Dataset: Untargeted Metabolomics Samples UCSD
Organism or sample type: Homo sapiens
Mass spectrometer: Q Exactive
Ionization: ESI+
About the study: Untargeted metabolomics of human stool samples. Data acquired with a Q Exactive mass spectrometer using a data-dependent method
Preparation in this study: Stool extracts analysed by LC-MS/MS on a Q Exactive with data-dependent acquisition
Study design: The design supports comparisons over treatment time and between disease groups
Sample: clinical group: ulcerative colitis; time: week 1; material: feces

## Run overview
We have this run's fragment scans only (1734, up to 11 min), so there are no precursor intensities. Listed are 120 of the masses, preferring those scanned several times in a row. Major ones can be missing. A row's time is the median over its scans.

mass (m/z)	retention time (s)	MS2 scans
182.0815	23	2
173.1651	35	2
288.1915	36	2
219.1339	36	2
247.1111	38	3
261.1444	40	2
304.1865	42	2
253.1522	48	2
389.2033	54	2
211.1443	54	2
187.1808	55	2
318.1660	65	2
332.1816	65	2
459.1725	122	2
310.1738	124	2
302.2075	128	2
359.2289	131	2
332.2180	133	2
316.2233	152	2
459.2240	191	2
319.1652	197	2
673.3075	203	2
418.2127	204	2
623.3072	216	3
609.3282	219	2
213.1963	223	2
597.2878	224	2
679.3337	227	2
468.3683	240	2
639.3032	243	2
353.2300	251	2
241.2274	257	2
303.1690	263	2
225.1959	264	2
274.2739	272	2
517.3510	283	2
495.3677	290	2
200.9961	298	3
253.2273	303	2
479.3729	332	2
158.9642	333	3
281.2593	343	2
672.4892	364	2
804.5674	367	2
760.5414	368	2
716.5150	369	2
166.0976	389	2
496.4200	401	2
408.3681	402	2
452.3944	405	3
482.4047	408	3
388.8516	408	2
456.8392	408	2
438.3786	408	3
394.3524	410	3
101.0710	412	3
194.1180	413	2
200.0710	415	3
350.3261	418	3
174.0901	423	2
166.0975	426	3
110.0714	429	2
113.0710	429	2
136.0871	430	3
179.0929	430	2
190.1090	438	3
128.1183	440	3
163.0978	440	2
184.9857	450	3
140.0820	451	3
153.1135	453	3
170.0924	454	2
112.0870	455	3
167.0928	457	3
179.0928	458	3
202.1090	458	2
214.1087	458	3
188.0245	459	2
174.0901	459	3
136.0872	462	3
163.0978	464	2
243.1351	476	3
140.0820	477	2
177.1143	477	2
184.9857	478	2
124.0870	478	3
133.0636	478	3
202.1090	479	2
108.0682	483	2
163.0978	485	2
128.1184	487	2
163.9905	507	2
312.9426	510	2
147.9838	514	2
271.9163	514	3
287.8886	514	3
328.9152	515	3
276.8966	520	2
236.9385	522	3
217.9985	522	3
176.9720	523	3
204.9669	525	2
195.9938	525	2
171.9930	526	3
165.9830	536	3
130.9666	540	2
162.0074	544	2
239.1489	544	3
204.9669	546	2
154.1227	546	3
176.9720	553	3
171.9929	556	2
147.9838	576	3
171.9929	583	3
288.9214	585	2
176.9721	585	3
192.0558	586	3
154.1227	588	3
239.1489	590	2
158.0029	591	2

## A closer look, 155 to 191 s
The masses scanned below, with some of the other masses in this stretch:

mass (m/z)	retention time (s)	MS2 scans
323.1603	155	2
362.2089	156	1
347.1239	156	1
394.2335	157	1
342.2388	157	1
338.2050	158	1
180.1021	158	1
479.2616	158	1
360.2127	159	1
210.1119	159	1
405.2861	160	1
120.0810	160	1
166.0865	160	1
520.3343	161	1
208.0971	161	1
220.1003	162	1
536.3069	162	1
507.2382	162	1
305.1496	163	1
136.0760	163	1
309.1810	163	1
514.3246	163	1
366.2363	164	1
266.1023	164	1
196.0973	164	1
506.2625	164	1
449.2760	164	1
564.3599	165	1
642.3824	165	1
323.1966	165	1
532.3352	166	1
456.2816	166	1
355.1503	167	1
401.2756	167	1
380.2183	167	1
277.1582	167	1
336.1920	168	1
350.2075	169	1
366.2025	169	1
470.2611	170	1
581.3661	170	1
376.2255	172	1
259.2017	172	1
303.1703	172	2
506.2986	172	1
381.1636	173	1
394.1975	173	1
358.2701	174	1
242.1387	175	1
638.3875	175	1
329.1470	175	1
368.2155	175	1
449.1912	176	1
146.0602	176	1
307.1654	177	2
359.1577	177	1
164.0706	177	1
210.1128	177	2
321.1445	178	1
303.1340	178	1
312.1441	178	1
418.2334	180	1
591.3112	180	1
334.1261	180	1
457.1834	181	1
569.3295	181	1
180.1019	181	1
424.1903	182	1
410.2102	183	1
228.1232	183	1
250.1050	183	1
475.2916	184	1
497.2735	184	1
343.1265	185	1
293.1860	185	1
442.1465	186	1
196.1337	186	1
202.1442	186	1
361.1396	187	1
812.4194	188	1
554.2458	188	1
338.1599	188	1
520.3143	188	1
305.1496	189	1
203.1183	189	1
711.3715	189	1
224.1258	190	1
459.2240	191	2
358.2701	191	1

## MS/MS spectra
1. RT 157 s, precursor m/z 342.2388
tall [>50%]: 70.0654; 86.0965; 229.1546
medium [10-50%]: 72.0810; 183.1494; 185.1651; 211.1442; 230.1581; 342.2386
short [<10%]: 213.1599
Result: Level 2: diprotin A | C17H31N3O4 | [M+H]+ | CCC(C)C(N)C(=O)N1CCCC1C(=O)NC(C(=O)O)C(C)CC A positional isomer or stereoisomer could give the same spectrum. Compound class: Carboxylic acids and derivatives.
Annotated peaks:
342.2386 = precursor
229.1546 = C11H21N2O3+
211.1442 = C11H19N2O2+
183.1494 = C10H19N2O+
86.0965 = C5H12N+
72.0810 = C4H10N+
70.0654 = C4H8N+

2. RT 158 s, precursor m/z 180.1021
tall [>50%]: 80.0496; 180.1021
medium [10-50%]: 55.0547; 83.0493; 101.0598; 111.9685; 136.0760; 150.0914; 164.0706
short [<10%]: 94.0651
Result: Best ion formula, uncertain: C10H14NO2+.
Annotated peaks:
180.1021 = precursor
164.0706 = C9H10NO2+ (loss of CH4)
150.0914 = C9H12NO+ (loss of CH2O)
136.0760 = C8H10NO+ (loss of C2H4O)
101.0598 = C5H9O2+ (loss of C5H5N)
94.0651 = C6H8N+ (loss of C4H6O2)
83.0493 = C5H7O+ (loss of C5H7NO)
80.0496 = C5H6N+
55.0547 = C4H7+

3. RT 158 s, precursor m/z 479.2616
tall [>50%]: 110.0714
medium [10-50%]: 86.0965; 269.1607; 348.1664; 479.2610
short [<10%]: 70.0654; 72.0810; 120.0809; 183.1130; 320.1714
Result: Composition C22H35N6O6+; not identified further. Class: Polypeptides.
Annotated peaks:
479.2610 = precursor
348.1664 = C16H22N5O4+
320.1714 = C15H22N5O3+
269.1607 = C12H21N4O3+
183.1130 = C9H15N2O2+
120.0809 = C8H10N+
110.0714 = C5H8N3+
86.0965 = C5H12N+
72.0810 = C4H10N+
70.0654 = C4H8N+

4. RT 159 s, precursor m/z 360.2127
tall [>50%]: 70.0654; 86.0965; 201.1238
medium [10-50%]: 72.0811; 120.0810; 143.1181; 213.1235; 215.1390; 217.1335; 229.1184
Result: C16H30N3O6+; most likely C16H29N3O6 as [M+H]+. No structure assigned.
Annotated peaks:
229.1184 = C10H17N2O4+
217.1335 = C13H17N2O+
215.1390 = C10H19N2O3+
213.1235 = C10H17N2O3+
201.1238 = C9H17N2O3+
143.1181 = C7H15N2O+
120.0810 = C8H10N+
86.0965 = C5H12N+
72.0811 = C4H10N+
70.0654 = C4H8N+
Ranked candidates for C16H29N3O6 [M+H]+:
Ile-Asp-Ile, CCC(C)C(N)C(=O)NC(CC(=O)O)C(=O)NC(C(=O)O)C(C)CC 0.13
Leu-Asp-Ile, CCC(C)C(NC(=O)C(CC(=O)O)NC(=O)C(N)CC(C)C)C(=O)O 0.08
Ile-Asp-Leu, CCC(C)C(N)C(=O)NC(CC(=O)O)C(=O)NC(CC(C)C)C(=O)O 0.06
Leu-Asp-Leu, CC(C)CC(N)C(=O)NC(CC(=O)O)C(=O)NC(CC(C)C)C(=O)O 0.06
other 0.67

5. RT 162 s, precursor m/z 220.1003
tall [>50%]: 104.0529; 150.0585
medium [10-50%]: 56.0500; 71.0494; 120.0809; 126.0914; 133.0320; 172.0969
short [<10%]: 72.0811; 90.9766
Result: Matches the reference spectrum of Met-C4:0. Formula C9H17NO3S, ion [M+H]+, structure CCCC(=O)NC(CCSC)C(=O)O.
Annotated peaks:
172.0969 = C8H14NO3+ (loss of CH4S)
150.0585 = C5H12NO2S+ (piece *NC(CCSC)C(=O)O)
133.0320 = C5H9O2S+ (piece *C(CCSC)C(=O)O)
126.0914 = C7H12NO+ (loss of C2H6O2S)
104.0529 = C4H10NS+
71.0494 = C4H7O+ (piece *C(=O)CCC)
56.0500 = C3H6N+

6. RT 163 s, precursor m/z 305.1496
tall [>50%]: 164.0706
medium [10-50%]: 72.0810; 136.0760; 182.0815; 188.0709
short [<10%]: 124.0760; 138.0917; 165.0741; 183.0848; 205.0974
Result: Composition C16H21N2O4+; not identified further.
Annotated peaks:
205.0974 = C11H13N2O2+
188.0709 = C11H10NO2+
182.0815 = C9H12NO3+
164.0706 = C9H10NO2+
138.0917 = C8H12NO+
136.0760 = C8H10NO+
124.0760 = C7H10NO+
72.0810 = C4H10N+

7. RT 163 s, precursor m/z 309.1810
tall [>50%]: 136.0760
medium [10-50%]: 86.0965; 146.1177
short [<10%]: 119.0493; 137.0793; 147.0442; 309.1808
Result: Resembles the [M+H]+ spectrum of H-Tyr-Leu-OH (CC(C)CC(NC(=O)C(N)Cc1ccc(O)cc1)C(=O)O, m/z 295.1652); the precursor differs by +CH2. Ion C16H25N2O4+, neutral C16H24N2O4. Likely change: one more CH2 (methylated form or homolog).
Annotated peaks:
309.1808 = precursor
147.0442 = C9H7O2+
146.1177 = C7H16NO2+
136.0760 = C8H10NO+
119.0493 = C8H7O+
86.0965 = C5H12N+

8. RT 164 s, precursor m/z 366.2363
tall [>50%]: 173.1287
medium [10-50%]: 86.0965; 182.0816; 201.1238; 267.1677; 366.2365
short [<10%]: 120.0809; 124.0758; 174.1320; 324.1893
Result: C17H33N3NaO4+; most likely C17H33N3O4 as [M+Na]+. No structure assigned.
Annotated peaks:
366.2365 = precursor
324.1893 = C14H27N3NaO4+ (loss of C3H6)
267.1677 = C12H24N2NaO3+ (loss of C5H9NO)
201.1238 = C9H17N2O3+
182.0816 = C9H12NO3+
173.1287 = C8H17N2O2+
124.0758 = C7H10NO+
120.0809 = C8H10N+
86.0965 = C5H12N+

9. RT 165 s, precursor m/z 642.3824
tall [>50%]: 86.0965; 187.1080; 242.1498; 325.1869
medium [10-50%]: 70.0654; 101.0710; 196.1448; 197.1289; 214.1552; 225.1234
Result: C29H52N7O9+; most likely C29H51N7O9 as [M+H]+. No structure assigned. Class: Carboxylic acids and derivatives.
Annotated peaks:
242.1498 = C11H20N3O3+
225.1234 = C11H17N2O3+
214.1552 = C10H20N3O2+
197.1289 = C10H17N2O2+
196.1448 = C10H18N3O+
187.1080 = C8H15N2O3+
101.0710 = C4H9N2O+
86.0965 = C5H12N+
70.0654 = C4H8N+

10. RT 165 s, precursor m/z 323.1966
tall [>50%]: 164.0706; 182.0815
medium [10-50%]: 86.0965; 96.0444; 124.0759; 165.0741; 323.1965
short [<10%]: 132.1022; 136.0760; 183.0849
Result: C17H27N2O4+ fits the precursor's mass; [M+H]+ of C17H26N2O4. Structure not assigned.
Annotated peaks:
323.1965 = precursor
182.0815 = C9H12NO3+
164.0706 = C9H10NO2+
136.0760 = C8H10NO+
132.1022 = C6H14NO2+
124.0759 = C7H10NO+
96.0444 = C5H6NO+
86.0965 = C5H12N+

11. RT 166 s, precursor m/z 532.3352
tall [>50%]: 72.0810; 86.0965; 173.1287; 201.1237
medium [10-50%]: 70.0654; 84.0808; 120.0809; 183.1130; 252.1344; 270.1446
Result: Low-mass fragments fit 173.1287 C8H17N2O2+, 120.0809 C8H10N+, 86.0965 C5H12N+, 84.0808 C5H10N+, 72.0810 C4H10N+, 70.0654 C4H8N+. Commonly read as 120.0809 (phenylalanine immonium), 86.0965 (leucine or isoleucine immonium), 84.0808 (lysine or pipecolate immonium), though other structures fit.

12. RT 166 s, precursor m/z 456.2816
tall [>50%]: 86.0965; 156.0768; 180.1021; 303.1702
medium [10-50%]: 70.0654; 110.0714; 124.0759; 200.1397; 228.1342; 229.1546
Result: C21H38N5O6+; most likely C21H37N5O6 as [M+H]+. No structure assigned. A better scan would help confirm this.
Annotated peaks:
229.1546 = C11H21N2O3+
228.1342 = C10H18N3O3+
200.1397 = C9H18N3O2+
180.1021 = C10H14NO2+
156.0768 = C6H10N3O2+
124.0759 = C7H10NO+
110.0714 = C5H8N3+
86.0965 = C5H12N+
70.0654 = C4H8N+

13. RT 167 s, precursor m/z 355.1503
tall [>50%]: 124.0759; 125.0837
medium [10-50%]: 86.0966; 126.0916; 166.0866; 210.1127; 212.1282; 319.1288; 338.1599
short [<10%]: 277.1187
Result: Formula only (level 4): C16H22N2O7, [M+H]+.
Annotated peaks:
319.1288 = C16H19N2O5+ (loss of 2 H2O)
277.1187 = C14H17N2O4+ (loss of C2H6O3)
212.1282 = C11H18NO3+
210.1127 = C11H16NO3+
166.0866 = C9H12NO2+
126.0916 = C7H12NO+
124.0759 = C7H10NO+
86.0966 = C5H12N+

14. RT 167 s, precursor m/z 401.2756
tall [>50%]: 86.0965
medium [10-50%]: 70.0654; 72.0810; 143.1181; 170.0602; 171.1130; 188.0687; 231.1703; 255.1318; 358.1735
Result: C19H37N4O5+; most likely C19H36N4O5 as [M+H]+. No structure assigned. Class: Polypeptides.
Annotated peaks:
231.1703 = C11H23N2O3+
171.1130 = C8H15N2O2+
170.0602 = C11H8NO+
143.1181 = C7H15N2O+
86.0965 = C5H12N+
72.0810 = C4H10N+
70.0654 = C4H8N+

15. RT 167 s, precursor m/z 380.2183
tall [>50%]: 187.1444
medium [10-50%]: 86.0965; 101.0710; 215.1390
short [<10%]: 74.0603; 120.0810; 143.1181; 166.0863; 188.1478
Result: C19H30N3O5+; most likely C19H29N3O5 as [M+H]+. No structure assigned. Class: Polypeptides.
Annotated peaks:
215.1390 = C10H19N2O3+
187.1444 = C9H19N2O2+
166.0863 = C9H12NO2+
143.1181 = C7H15N2O+
120.0810 = C8H10N+
101.0710 = C4H9N2O+
86.0965 = C5H12N+
74.0603 = C3H8NO+
Ranked candidates for C19H29N3O5 [M+H]+:
Thr-Ile-Phe, CCC(C)C(NC(=O)C(N)C(C)O)C(=O)NC(Cc1ccccc1)C(=O)O 0.44
Thr-Leu-Phe, CC(C)CC(NC(=O)C(N)C(C)O)C(=O)NC(Cc1ccccc1)C(=O)O 0.07
other 0.49

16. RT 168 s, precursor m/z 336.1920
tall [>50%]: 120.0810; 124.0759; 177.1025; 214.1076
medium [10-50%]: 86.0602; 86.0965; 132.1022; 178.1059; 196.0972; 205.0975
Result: C17H26N3O4+; most likely C17H25N3O4 as [M+H]+. No structure assigned.
Annotated peaks:
214.1076 = C10H16NO4+
205.0975 = C11H13N2O2+
196.0972 = C10H14NO3+
177.1025 = C10H13N2O+
132.1022 = C6H14NO2+
124.0759 = C7H10NO+
120.0810 = C8H10N+
86.0965 = C5H12N+
86.0602 = C4H8NO+
Ranked candidates for C17H25N3O4 [M+H]+:
Gly-Phe-Ile, CCC(C)C(NC(=O)C(Cc1ccccc1)NC(=O)CN)C(=O)O 0.14
Gly-Phe-Leu, CC(C)CC(NC(=O)C(Cc1ccccc1)NC(=O)CN)C(=O)O 0.13
Phe-Gly-Leu, CC(C)CC(NC(=O)CNC(=O)C(N)Cc1ccccc1)C(=O)O 0.04
Phe-Gly-Ile, CCC(C)C(NC(=O)CNC(=O)C(N)Cc1ccccc1)C(=O)O 0.03
other 0.66

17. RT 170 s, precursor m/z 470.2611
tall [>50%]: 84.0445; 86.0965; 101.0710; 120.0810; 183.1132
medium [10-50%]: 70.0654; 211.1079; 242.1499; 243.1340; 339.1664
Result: C21H36N5O7+; most likely C21H35N5O7 as [M+H]+. No structure assigned. Class: Polypeptides.
Annotated peaks:
339.1664 = C15H23N4O5+
243.1340 = C11H19N2O4+
242.1499 = C11H20N3O3+
211.1079 = C10H15N2O3+
183.1132 = C9H15N2O2+
120.0810 = C8H10N+
101.0710 = C4H9N2O+
86.0965 = C5H12N+
84.0445 = C4H6NO+
70.0654 = C4H8N+

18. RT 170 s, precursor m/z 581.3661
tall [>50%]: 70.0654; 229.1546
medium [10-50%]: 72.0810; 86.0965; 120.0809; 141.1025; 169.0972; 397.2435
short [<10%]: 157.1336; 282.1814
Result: C28H49N6O7+; most likely C28H48N6O7 as [M+H]+. No structure assigned. Class: Polypeptides.
Annotated peaks:
282.1814 = C14H24N3O3+
229.1546 = C11H21N2O3+
169.0972 = C8H13N2O2+
157.1336 = C8H17N2O+
141.1025 = C7H13N2O+
120.0809 = C8H10N+
86.0965 = C5H12N+
72.0810 = C4H10N+
70.0654 = C4H8N+

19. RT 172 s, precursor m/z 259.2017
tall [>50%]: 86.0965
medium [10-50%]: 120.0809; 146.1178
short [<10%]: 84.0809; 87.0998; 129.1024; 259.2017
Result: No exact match. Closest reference: H-Leu-Ile-OH, CCC(C)C(NC(=O)C(N)CC(C)C)C(=O)O ([M+H]+ 245.1860), shifted by +14.0157 (+CH2). Ion C13H27N2O3+, neutral C13H26N2O3. Probably one more CH2 (methylated form or homolog); the site is not known. The scaffold is a hypothesis.
Annotated peaks:
259.2017 = precursor
146.1178 = C7H16NO2+
129.1024 = C6H13N2O+
120.0809 = C8H10N+
86.0965 = C5H12N+
84.0809 = C5H10N+

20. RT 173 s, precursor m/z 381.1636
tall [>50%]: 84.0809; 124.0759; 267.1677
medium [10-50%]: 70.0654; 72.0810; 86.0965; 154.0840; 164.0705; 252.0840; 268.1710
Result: Low-mass fragments fit 124.0759 C7H10NO+, 86.0965 C5H12N+, 84.0809 C5H10N+, 72.0810 C4H10N+, 70.0654 C4H8N+. Commonly read as 86.0965 (leucine or isoleucine immonium), 84.0809 (lysine or pipecolate immonium), 70.0654 (proline immonium), though other structures fit.

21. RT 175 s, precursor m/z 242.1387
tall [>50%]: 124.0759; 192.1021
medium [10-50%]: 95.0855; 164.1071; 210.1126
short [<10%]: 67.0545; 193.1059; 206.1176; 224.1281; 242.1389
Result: Composition C12H20NO4+; not identified further.
Annotated peaks:
242.1389 = precursor
224.1281 = C12H18NO3+ (loss of H2O)
210.1126 = C11H16NO3+ (loss of CH4O)
206.1176 = C12H16NO2+ (loss of 2 H2O)
192.1021 = C11H14NO2+
164.1071 = C10H14NO+ (loss of C2H6O3)
124.0759 = C7H10NO+
95.0855 = C7H11+
67.0545 = C5H7+

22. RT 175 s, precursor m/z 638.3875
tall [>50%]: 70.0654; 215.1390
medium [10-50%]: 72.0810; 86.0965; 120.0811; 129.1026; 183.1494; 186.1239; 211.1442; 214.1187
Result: Low-mass fragments fit 129.1026 C6H13N2O+, 120.0811 C8H10N+, 86.0965 C5H12N+, 72.0810 C4H10N+, 70.0654 C4H8N+. Commonly read as 86.0965 (leucine or isoleucine immonium), 70.0654 (proline immonium), though other structures fit.

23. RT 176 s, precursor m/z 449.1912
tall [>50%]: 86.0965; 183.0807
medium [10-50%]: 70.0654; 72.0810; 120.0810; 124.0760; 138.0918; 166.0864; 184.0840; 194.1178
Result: Ranked ion formulas (unconfirmed): C22H29N2O8+ 0.23. Low-mass fragments fit 138.0918 C8H12NO+, 124.0760 C7H10NO+, 120.0810 C8H10N+, 86.0965 C5H12N+, 72.0810 C4H10N+, 70.0654 C4H8N+. Commonly read as 120.0810 (phenylalanine immonium), 86.0965 (leucine or isoleucine immonium), though other structures fit.

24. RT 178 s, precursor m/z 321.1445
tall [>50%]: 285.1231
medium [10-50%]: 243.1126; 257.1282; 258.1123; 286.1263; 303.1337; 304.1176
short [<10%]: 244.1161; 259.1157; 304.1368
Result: C16H21N2O5+; most likely C16H20N2O5 as [M+H]+. No structure assigned.
Annotated peaks:
304.1176 = C16H18NO5+ (loss of NH3)
303.1337 = C16H19N2O4+ (loss of H2O)
285.1231 = C16H17N2O3+ (loss of 2 H2O)
258.1123 = C15H16NO3+ (loss of CH5NO2)
257.1282 = C15H17N2O2+ (loss of CH2O2 + H2O)
243.1126 = C14H15N2O2+ (loss of C2H6O3)

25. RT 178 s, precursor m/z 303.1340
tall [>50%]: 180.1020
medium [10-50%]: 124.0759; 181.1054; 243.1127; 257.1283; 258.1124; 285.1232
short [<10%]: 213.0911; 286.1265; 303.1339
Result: Comes out with scan 24, and together they fit one molecule, C16H20N2O5, as [M+H]+ there and [M+H-H2O]+ here. That would make the ion C16H19N2O4+.
Annotated peaks:
303.1339 = precursor
285.1232 = C16H17N2O3+ (loss of H2O)
258.1124 = C15H16NO3+ (loss of CH3NO)
257.1283 = C15H17N2O2+ (loss of CH2O2)
243.1127 = C14H15N2O2+ (loss of C2H4O2)
213.0911 = C14H13O2+ (loss of C2H6N2O2)
180.1020 = C10H14NO2+
124.0759 = C7H10NO+

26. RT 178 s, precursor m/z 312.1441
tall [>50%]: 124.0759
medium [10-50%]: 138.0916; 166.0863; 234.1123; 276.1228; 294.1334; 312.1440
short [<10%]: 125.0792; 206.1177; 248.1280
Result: Composition C15H22NO6+; not identified further.
Annotated peaks:
312.1440 = precursor
294.1334 = C15H20NO5+ (loss of H2O)
276.1228 = C15H18NO4+ (loss of 2 H2O)
248.1280 = C14H18NO3+ (loss of CH2O2 + H2O)
234.1123 = C13H16NO3+ (loss of C2H6O3)
206.1177 = C12H16NO2+
166.0863 = C9H12NO2+
138.0916 = C8H12NO+
124.0759 = C7H10NO+

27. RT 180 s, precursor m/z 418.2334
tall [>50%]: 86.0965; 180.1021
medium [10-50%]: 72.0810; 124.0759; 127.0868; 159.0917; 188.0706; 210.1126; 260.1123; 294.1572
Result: Ranked ion formulas (unconfirmed): C22H32N3O5+ 0.63. If right, neutral C22H31N3O5, [M+H]+. Assuming C22H32N3O5+: fragment formulas: 210.1126 C11H16NO3+, 188.0706 C11H10NO2+, 180.1021 C10H14NO2+, 159.0917 C10H11N2+, 127.0868 C6H11N2O+, 124.0759 C7H10NO+, 86.0965 C5H12N+, 72.0810 C4H10N+.

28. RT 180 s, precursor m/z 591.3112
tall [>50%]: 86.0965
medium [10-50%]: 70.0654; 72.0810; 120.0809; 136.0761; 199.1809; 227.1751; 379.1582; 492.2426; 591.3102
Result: C26H44N6NaO8+; most likely C26H44N6O8 as [M+Na]+. No structure assigned. Another ion of the same compound would help confirm this.
Annotated peaks:
591.3102 = precursor
492.2426 = C21H35N5NaO7+ (loss of C5H9NO)
227.1751 = C12H23N2O2+
199.1809 = C11H23N2O+
136.0761 = C8H10NO+
120.0809 = C8H10N+
86.0965 = C5H12N+
72.0810 = C4H10N+
70.0654 = C4H8N+

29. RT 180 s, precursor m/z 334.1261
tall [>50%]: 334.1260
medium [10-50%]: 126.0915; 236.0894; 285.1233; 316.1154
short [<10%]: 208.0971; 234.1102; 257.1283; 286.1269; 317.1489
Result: Best ion formula, uncertain: C15H21NNaO6+. A better scan would help confirm this.
Annotated peaks:
334.1260 = precursor
316.1154 = C15H19NNaO5+ (loss of H2O)
236.0894 = C10H15NNaO4+ (loss of C5H6O2)
234.1102 = C11H17NNaO3+
208.0971 = C11H14NO3+
126.0915 = C7H12NO+
Ranked candidates for C15H21NO6 [M+Na]+:
Domoic acid, CC(=CC=CC(C)C(=O)O)C1CNC(C(=O)O)C1CC(=O)O 0.23
other 0.77

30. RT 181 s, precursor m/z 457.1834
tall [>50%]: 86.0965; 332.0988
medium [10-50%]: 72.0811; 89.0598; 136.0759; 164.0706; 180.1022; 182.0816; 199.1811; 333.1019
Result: Low-mass fragments fit 136.0759 C8H10NO+, 89.0598 C4H9O2+, 86.0965 C5H12N+, 72.0811 C4H10N+. Commonly read as 89.0598 (polyethylene glycol unit), 86.0965 (leucine or isoleucine immonium), though other structures fit.

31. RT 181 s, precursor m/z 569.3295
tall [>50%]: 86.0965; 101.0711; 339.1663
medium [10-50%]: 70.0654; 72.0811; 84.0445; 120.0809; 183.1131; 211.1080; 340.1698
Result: Comes out with scan 28, and the two masses fit one molecule, C26H44N6O8, as [M+Na]+ there and [M+H]+ here. So this ion is probably C26H45N6O8+.
Annotated peaks:
339.1663 = C15H23N4O5+
211.1080 = C10H15N2O3+
183.1131 = C9H15N2O2+
120.0809 = C8H10N+
101.0711 = C4H9N2O+
86.0965 = C5H12N+
84.0445 = C4H6NO+
72.0811 = C4H10N+
70.0654 = C4H8N+
Ranked candidates for C26H44N6O8 [M+H]+:
CCC(C)C(NC(=O)C(CCC(N)=O)NC(=O)C(NC(=O)C1CCC(=O)N1)C(C)C)C(=O)NC(C(=O)O)C(C)C (in silico) 0.06
CC(C)CC(NC(=O)C(CCC(N)=O)NC(=O)C(NC(=O)C1CCC(=O)N1)C(C)C)C(=O)NC(C(=O)O)C(C)C (in silico) 0.05
other 0.89

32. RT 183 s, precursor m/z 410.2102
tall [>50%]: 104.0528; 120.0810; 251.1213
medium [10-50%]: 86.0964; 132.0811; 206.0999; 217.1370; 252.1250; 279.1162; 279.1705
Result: C20H32N3O4S+; most likely C20H31N3O4S as [M+H]+. No structure assigned. Class: Polypeptides.
Annotated peaks:
279.1705 = C15H23N2O3+
279.1162 = C14H19N2O2S+
251.1213 = C13H19N2OS+
217.1370 = C10H21N2OS+
206.0999 = C12H16NS+
132.0811 = C9H10N+
120.0810 = C8H10N+
104.0528 = C4H10NS+
86.0964 = C5H12N+

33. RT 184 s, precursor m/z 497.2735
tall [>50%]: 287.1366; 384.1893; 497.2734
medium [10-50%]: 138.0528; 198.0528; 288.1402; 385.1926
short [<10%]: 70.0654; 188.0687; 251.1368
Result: C25H38N4NaO5+; most likely C25H38N4O5 as [M+Na]+. No structure assigned. Class: Polypeptides.
Annotated peaks:
497.2734 = precursor
384.1893 = C19H27N3NaO4+
287.1366 = C14H20N2NaO3+
251.1368 = C11H20N2NaO3+
198.0528 = C10H9NNaO2+
188.0687 = C9H11NNaO2+
138.0528 = C5H9NNaO2+
70.0654 = C4H8N+
Ranked candidates for C25H38N4O5 [M+Na]+:
CCC(C)C(NC(=O)C1CCCN1C(=O)C(Cc1ccccc1)NC(=O)C(N)C(C)C)C(=O)O (in silico) 0.07
CC(C)CC(NC(=O)C1CCCN1C(=O)C(Cc1ccccc1)NC(=O)C(N)C(C)C)C(=O)O (in silico) 0.06
other 0.87

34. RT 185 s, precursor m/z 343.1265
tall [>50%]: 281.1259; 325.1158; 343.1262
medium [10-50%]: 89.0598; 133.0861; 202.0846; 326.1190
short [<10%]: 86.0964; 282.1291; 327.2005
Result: Best ion formula, uncertain: C16H20N2NaO5+.
Annotated peaks:
343.1262 = precursor
325.1158 = C16H18N2NaO4+ (loss of H2O)
281.1259 = C15H18N2NaO2+ (loss of CH2O3)
202.0846 = C10H13NNaO2+
133.0861 = C6H13O3+
89.0598 = C4H9O2+
86.0964 = C5H12N+
Ranked candidates for C16H20N2O5 [M+Na]+:
Cc1ncc(Cc2nc(C)c(O)c(CO)c2CO)c(CO)c1O 0.06
Cc1ncc(CO)c(Cc2nc(C)c(O)c(CO)c2CO)c1O 0.06
other 0.88

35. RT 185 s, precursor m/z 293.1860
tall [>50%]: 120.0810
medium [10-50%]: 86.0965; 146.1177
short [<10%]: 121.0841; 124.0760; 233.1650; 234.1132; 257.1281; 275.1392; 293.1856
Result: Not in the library, but it fragments like Phenylalanylisoleucine (CCC(C)C(NC(=O)C(N)Cc1ccccc1)C(=O)O) offset by +14.0157 = +CH2. So [M+H]+ of C16H24N2O3. Treat the relationship as a lead only.
Annotated peaks:
293.1856 = precursor
146.1177 = C7H16NO2+
120.0810 = C8H10N+
86.0965 = C5H12N+

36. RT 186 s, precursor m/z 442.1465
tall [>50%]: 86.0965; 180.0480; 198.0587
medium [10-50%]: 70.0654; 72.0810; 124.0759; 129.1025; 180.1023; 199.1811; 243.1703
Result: Tentatively Dofetilide, CN(CCOc1ccc(NS(C)(=O)=O)cc1)CCc1ccc(NS(C)(=O)=O)cc1 (C19H27N3O5S2, [M+H]+). Class: Benzene and substituted derivatives.
Annotated peaks:
243.1703 = C12H23N2O3+
199.1811 = C11H23N2O+
198.0587 = C9H12NO2S+
180.1023 = C10H14NO2+
180.0480 = C9H10NOS+
129.1025 = C6H13N2O+
124.0759 = C7H10NO+
86.0965 = C5H12N+
72.0810 = C4H10N+
70.0654 = C4H8N+
Ranked candidates for C19H27N3O5S2 [M+H]+:
Dofetilide, CN(CCOc1ccc(NS(C)(=O)=O)cc1)CCc1ccc(NS(C)(=O)=O)cc1 0.58
other 0.42

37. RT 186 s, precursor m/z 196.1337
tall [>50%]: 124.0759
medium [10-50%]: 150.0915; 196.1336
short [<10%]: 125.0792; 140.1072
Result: Composition C11H18NO2+; not identified further.
Annotated peaks:
196.1336 = precursor
150.0915 = C9H12NO+ (loss of C2H6O)
140.1072 = C8H14NO+ (loss of C3H4O)
124.0759 = C7H10NO+ (loss of C4H8O)

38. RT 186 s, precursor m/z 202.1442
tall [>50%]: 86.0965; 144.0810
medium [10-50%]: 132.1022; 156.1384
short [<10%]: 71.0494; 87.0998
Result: C10H20NO3+; most likely C10H19NO3 as [M+H]+. No structure assigned. Class: Carboxylic acids and derivatives.
Annotated peaks:
156.1384 = C9H18NO+ (loss of CH2O2)
132.1022 = C6H14NO2+ (loss of C4H6O)
86.0965 = C5H12N+
71.0494 = C4H7O+

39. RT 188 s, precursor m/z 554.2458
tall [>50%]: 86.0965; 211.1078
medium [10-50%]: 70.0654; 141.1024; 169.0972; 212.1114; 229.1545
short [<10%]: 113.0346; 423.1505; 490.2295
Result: Ranked ion formulas (unconfirmed): C24H36N5O10+ 0.16. Low-mass fragments fit 169.0972 C8H13N2O2+, 141.1024 C7H13N2O+, 113.0346 C4H5N2O2+, 86.0965 C5H12N+, 70.0654 C4H8N+. Commonly read as 86.0965 (leucine or isoleucine immonium), though other structures fit.

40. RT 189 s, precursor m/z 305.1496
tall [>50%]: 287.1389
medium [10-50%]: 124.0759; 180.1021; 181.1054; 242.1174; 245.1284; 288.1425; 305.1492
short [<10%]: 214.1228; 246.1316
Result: C16H21N2O4+; most likely C16H20N2O4 as [M+H]+. No structure assigned. Class: Pyrrolines.
Annotated peaks:
305.1492 = precursor
287.1389 = C16H19N2O3+ (loss of H2O)
245.1284 = C14H17N2O2+ (loss of C2H4O2)
242.1174 = C15H16NO2+ (loss of CH5NO2)
214.1228 = C14H16NO+ (loss of C2H5NO3)
180.1021 = C10H14NO2+
124.0759 = C7H10NO+
Ranked candidates for C16H20N2O4 [M+H]+:
CCC1=C(C=C2NC(=O)C(CCC(=O)O)=C2C)NC(=O)C1C 0.14
CCC1C(=O)NC(C=C2NC(=O)C(CCC(=O)O)=C2C)=C1C 0.14
other 0.72

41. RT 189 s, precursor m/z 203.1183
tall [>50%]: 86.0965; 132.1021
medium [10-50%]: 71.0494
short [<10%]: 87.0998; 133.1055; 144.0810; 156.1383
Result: C12H15N2O+; most likely C12H14N2O as [M+H]+. No structure assigned.

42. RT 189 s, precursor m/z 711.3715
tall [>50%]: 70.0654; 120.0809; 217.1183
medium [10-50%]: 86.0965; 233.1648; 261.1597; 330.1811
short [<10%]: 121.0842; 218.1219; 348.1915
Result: Composition C36H51N6O9+; not identified further. Class: Polypeptides.
Annotated peaks:
348.1915 = C18H26N3O4+
330.1811 = C18H24N3O3+
261.1597 = C15H21N2O2+
233.1648 = C14H21N2O+
217.1183 = C9H17N2O4+
120.0809 = C8H10N+
86.0965 = C5H12N+
70.0654 = C4H8N+

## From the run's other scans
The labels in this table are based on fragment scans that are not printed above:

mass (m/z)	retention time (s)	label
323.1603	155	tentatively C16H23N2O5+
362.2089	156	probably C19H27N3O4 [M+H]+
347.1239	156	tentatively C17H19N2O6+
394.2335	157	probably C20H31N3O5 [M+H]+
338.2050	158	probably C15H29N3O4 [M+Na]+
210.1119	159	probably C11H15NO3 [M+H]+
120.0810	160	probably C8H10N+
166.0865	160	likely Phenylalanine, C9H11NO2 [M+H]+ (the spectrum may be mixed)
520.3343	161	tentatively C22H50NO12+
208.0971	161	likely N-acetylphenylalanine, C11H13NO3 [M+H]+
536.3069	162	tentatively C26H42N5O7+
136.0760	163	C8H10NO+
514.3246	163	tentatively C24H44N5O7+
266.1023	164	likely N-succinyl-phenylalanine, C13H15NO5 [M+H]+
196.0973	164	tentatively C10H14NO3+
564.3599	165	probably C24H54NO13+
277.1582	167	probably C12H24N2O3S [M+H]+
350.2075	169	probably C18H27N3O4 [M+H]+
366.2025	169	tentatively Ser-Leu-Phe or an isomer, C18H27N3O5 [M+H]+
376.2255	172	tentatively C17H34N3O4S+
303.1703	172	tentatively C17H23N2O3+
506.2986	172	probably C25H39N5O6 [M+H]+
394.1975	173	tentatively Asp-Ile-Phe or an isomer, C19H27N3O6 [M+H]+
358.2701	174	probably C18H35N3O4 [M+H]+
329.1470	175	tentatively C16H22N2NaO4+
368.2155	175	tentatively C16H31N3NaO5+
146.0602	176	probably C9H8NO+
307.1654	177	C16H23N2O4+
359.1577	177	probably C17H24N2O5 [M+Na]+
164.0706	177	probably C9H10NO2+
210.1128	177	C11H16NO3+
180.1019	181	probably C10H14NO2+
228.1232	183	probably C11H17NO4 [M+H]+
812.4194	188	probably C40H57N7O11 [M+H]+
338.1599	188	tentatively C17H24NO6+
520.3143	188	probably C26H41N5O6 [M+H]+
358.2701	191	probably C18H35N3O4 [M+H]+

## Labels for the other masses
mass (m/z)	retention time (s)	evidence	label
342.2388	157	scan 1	putatively diprotin A or an isomer, C17H31N3O4 [M+H]+
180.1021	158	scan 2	tentatively C10H14NO2+
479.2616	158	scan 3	C22H35N6O6+
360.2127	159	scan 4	probably C16H29N3O6 [M+H]+
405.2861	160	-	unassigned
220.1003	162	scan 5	putatively Met-C4:0, C9H17NO3S [M+H]+
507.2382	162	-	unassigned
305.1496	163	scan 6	C16H21N2O4+
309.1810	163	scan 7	probably C16H24N2O4 [M+H]+
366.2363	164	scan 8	probably C17H33N3O4 [M+Na]+
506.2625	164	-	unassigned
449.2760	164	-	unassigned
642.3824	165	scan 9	probably C29H51N7O9 [M+H]+
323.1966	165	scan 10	probably C17H26N2O4 [M+H]+
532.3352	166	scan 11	unassigned
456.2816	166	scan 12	probably C21H37N5O6 [M+H]+
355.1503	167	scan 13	probably C16H22N2O7 [M+H]+
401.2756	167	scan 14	probably C19H36N4O5 [M+H]+
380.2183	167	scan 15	probably C19H29N3O5 [M+H]+
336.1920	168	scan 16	probably C17H25N3O4 [M+H]+
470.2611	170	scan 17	probably C21H35N5O7 [M+H]+
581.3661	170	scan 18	probably C28H48N6O7 [M+H]+
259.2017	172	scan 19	probably C13H26N2O3 [M+H]+
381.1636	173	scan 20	unassigned
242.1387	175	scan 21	C12H20NO4+
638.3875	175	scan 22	unassigned
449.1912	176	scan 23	unassigned
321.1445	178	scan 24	probably C16H20N2O5 [M+H]+
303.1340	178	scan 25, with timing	probably [M+H-H2O]+ of the molecule that gives 321.1445 (C16H20N2O5)
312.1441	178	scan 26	C15H22NO6+
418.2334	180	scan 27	unassigned
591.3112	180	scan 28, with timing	probably [M+Na]+ of the molecule that gives 569.3295 (C26H44N6O8)
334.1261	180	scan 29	tentatively C15H21NNaO6+
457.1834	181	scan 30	unassigned
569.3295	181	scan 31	probably C26H44N6O8 [M+H]+
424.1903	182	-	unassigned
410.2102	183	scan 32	probably C20H31N3O4S [M+H]+
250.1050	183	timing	probably [M+Na]+ of the molecule that gives 228.1232 (C11H17NO4)
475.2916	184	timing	probably [M+H]+ of the molecule that gives 497.2735 (C25H38N4O5)
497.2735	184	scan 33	probably C25H38N4O5 [M+Na]+
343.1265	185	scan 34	tentatively C16H20N2NaO5+
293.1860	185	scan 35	probably C16H24N2O3 [M+H]+
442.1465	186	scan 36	tentatively Dofetilide, C19H27N3O5S2 [M+H]+
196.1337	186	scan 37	C11H18NO2+
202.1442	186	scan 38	probably C10H19NO3 [M+H]+
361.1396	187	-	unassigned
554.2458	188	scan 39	unassigned
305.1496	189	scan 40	probably C16H20N2O4 [M+H]+
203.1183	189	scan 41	probably C12H14N2O [M+H]+
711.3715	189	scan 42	C36H51N6O9+
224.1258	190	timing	probably [M+Na]+ of the molecule that gives 202.1442 (C10H19NO3)
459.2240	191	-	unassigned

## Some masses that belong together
- At 178 s, 2 masses probably come from one molecule, C16H20N2O5: 321.1445 [M+H]+ and 303.1340 [M+H-H2O]+.
- At 181 s, 2 masses probably come from one molecule, C26H44N6O8: 569.3295 [M+H]+ and 591.3112 [M+Na]+.
- At 183 s, 2 masses probably come from one molecule, C11H17NO4: 228.1232 [M+H]+ and 250.1050 [M+Na]+.
- At 184 s, 2 masses probably come from one molecule, C25H38N4O5: 497.2735 [M+Na]+ and 475.2916 [M+H]+.
- At 186 s, 2 masses probably come from one molecule, C10H19NO3: 202.1442 [M+H]+ and 224.1258 [M+Na]+.